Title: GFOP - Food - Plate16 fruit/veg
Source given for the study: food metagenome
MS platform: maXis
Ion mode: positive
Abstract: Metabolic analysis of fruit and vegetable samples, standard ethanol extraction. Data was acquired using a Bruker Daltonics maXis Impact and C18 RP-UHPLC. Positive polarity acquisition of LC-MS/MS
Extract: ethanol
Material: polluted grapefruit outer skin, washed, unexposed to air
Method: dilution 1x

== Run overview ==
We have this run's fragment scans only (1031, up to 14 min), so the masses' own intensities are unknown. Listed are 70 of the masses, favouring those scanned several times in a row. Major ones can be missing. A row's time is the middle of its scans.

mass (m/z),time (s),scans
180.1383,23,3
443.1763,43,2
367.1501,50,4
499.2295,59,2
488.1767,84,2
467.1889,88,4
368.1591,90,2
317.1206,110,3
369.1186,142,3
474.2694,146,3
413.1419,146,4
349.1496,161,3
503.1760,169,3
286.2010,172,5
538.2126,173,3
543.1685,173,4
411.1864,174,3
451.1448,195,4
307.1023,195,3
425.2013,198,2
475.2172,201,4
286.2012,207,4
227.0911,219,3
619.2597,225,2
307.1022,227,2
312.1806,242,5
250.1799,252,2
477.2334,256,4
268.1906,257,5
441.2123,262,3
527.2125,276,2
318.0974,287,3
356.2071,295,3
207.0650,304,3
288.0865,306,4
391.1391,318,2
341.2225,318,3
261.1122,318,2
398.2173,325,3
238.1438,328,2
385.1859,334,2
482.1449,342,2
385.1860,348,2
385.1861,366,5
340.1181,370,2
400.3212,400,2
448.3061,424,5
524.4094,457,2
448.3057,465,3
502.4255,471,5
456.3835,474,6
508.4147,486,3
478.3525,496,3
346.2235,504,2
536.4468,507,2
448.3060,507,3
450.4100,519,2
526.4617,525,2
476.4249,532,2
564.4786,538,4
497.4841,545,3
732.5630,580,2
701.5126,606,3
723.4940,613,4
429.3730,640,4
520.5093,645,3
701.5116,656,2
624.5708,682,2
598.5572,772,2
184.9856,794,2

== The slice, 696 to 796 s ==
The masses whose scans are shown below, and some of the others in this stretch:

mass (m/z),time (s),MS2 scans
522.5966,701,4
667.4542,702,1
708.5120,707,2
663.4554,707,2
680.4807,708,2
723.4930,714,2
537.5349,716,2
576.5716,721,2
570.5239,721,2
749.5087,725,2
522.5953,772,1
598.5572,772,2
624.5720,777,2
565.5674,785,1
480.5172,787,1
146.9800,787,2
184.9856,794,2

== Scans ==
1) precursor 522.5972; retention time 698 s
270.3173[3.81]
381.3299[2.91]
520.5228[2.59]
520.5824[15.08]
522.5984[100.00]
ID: The ion is C36H76N+. This scan alone may not settle the call.

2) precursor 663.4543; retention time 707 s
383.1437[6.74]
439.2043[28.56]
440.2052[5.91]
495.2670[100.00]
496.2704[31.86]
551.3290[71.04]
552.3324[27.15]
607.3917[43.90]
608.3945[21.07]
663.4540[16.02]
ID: Peaks explained: 551.3290 C34H48O4P+, 495.2670 C30H40O4P+. [M+H]+, C42H63O4P, CC(C)(C)c1ccc(OP(=O)(Oc2ccc(C(C)(C)C)cc2C(C)(C)C)Oc2ccc(C(C)(C)C)cc2C(C)(C)C)c(C(C)(C)C)c1, Tris(2,4-di-tert-butylphenyl)phosphate [level 2] Regioisomers cannot be ruled out by MS2.

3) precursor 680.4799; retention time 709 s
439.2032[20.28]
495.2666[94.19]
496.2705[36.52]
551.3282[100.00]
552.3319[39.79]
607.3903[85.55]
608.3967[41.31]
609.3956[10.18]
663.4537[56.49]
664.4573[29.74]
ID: Elutes with scan 2, and the two masses fit one molecule, C42H63O4P, as [M+H]+ there and [M+NH4]+ here. Losses from the precursor: NH3 to 663.4537. Fragments: 663.4537 C42H64O4P+, 607.3903 C38H56O4P+, 551.3282 C34H48O4P+, 495.2666 C30H40O4P+, 439.2032 C26H32O4P+. Likely Tris(2,4-di-tert-butylphenyl)phosphate, CC(C)(C)c1ccc(OP(=O)(Oc2ccc(C(C)(C)C)cc2C(C)(C)C)Oc2ccc(C(C)(C)C)cc2C(C)(C)C)c(C(C)(C)C)c1 (C42H63O4P, [M+NH4]+). (p = 0.80).
Ranked candidates for C42H63O4P [M+NH4]+:
  Tris(2,4-di-tert-butylphenyl)phosphate, CC(C)(C)c1ccc(OP(=O)(Oc2ccc(C(C)(C)C)cc2C(C)(C)C)Oc2ccc(C(C)(C)C)cc2C(C)(C)C)c(C(C)(C)C)c1 0.80
  other 0.20

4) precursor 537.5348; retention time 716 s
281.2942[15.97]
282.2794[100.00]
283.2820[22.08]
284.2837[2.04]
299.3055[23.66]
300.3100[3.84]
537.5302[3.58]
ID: Fragment formulas: 299.3055 C18H39N2O+, 282.2794 C18H36NO+, 281.2942 C18H37N2+. [M+H]+ of C34H68N2O2; a weak lead is N-[2-(hexadecanoylamino)ethyl]hexadecanamide, CCCCCCCCCCCCCCCC(=O)NCCNC(=O)CCCCCCCCCCCCCCC or something close to it. (p = 0.68) Class: Fatty Acyls.

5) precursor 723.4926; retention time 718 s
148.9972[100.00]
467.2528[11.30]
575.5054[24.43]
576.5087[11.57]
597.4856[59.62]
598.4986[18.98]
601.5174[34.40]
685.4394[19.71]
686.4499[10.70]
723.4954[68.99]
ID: Assigned ions: 601.5174 C37H70NaO4+, 467.2528 C23H41NaO6P+, 148.9972 C2H7NaO4P+. [M+Na]+ of C39H73O8P; a weak lead is CCCCCC=CCC=CCCCCCCCC(=O)OCC(COP(=O)(O)OCC)OC(=O)CCCCCCCCCCCCCCC or something close to it. (p = 0.52)

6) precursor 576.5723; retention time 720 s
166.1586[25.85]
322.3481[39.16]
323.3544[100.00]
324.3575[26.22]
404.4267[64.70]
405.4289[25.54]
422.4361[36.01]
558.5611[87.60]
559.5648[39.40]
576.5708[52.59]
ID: Losses from the precursor: H2O to 558.5611. By mass alone: 166.1586 C11H20N+.

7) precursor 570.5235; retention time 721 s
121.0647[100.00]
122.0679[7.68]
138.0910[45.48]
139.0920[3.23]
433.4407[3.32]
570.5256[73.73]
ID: Fragment formulas: 138.0910 C8H12NO+, 121.0647 C8H9O+. Ion C38H68NO2+, likely [M+H]+ of C38H67NO2; structure open. (p = 0.99)

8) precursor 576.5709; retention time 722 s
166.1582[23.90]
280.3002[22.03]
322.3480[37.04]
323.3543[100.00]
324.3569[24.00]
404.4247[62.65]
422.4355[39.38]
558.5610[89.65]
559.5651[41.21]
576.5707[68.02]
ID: Peaks explained: 558.5610 C38H72NO+, 422.4355 C28H56NO+, 404.4247 C28H54N+, 166.1582 C11H20N+. Level 4: C38H74NO2+.

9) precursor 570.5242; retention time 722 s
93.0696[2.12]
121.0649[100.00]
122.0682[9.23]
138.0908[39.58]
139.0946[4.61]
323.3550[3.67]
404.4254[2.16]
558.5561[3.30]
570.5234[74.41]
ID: Ion C38H68NO2+, likely [M+H]+ of C38H67NO2; structure open. (p = 0.99) Class: Phenols.

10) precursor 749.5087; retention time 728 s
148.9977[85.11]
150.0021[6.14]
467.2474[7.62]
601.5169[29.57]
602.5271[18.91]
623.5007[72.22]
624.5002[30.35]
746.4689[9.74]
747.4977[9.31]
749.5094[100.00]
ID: Ion C41H75NaO8P+, likely [M+Na]+ of C41H75O8P; structure open. (p = 0.94)

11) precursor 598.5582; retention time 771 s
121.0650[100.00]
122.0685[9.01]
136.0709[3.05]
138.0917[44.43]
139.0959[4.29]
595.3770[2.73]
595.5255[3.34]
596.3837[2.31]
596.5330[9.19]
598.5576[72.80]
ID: By mass alone: 138.0917 C8H12NO+, 121.0650 C8H9O+.

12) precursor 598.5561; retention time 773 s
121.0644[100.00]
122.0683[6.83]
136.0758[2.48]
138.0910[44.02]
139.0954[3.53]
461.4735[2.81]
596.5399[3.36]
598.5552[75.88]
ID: Peaks explained: 138.0910 C8H12NO+, 121.0644 C8H9O+. Level 4: C40H72NO2+.

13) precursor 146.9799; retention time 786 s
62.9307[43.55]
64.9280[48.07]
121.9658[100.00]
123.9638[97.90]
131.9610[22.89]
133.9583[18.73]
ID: Likely inorganic or metal-containing ion. (p = 0.80)

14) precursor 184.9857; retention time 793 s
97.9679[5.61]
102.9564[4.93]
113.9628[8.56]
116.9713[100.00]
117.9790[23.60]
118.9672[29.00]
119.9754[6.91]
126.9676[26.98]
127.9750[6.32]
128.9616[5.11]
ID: Likely inorganic or metal-containing ion. (p = 0.80)

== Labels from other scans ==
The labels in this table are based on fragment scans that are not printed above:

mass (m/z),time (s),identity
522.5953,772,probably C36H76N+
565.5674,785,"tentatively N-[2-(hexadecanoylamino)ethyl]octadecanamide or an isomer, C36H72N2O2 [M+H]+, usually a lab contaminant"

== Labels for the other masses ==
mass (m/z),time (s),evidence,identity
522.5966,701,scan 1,probably C36H76N+
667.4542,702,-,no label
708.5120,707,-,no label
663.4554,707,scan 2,"putatively Tris(2,4-di-tert-butylphenyl)phosphate, C42H63O4P [M+H]+, usually a lab contaminant"
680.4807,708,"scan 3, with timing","probably [M+NH4]+ of the molecule that gives 663.4554 (putatively Tris(2,4-di-tert-butylphenyl)phosphate), usually a lab contaminant"
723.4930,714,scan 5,"tentatively CCCCCC=CCC=CCCCCCCCC(=O)OCC(COP(=O)(O)OCC)OC(=O)CCCCCCCCCCCCCCC or an isomer, C39H73O8P [M+Na]+"
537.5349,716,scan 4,"tentatively N-[2-(hexadecanoylamino)ethyl]hexadecanamide or an isomer, C34H68N2O2 [M+H]+, usually a lab contaminant"
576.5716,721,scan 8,C38H74NO2+
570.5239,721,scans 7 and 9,probably C38H67NO2 [M+H]+
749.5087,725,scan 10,probably C41H75O8P [M+Na]+
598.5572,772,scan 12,C40H72NO2+
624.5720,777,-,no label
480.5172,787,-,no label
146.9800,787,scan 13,probably an inorganic or metal-containing ion
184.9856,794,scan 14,probably an inorganic or metal-containing ion

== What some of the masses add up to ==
- At 707 s, 2 masses probably come from one molecule, putatively Tris(2,4-di-tert-butylphenyl)phosphate (C42H63O4P), usually a lab contaminant: 663.4554 [M+H]+ and 680.4807 [M+NH4]+.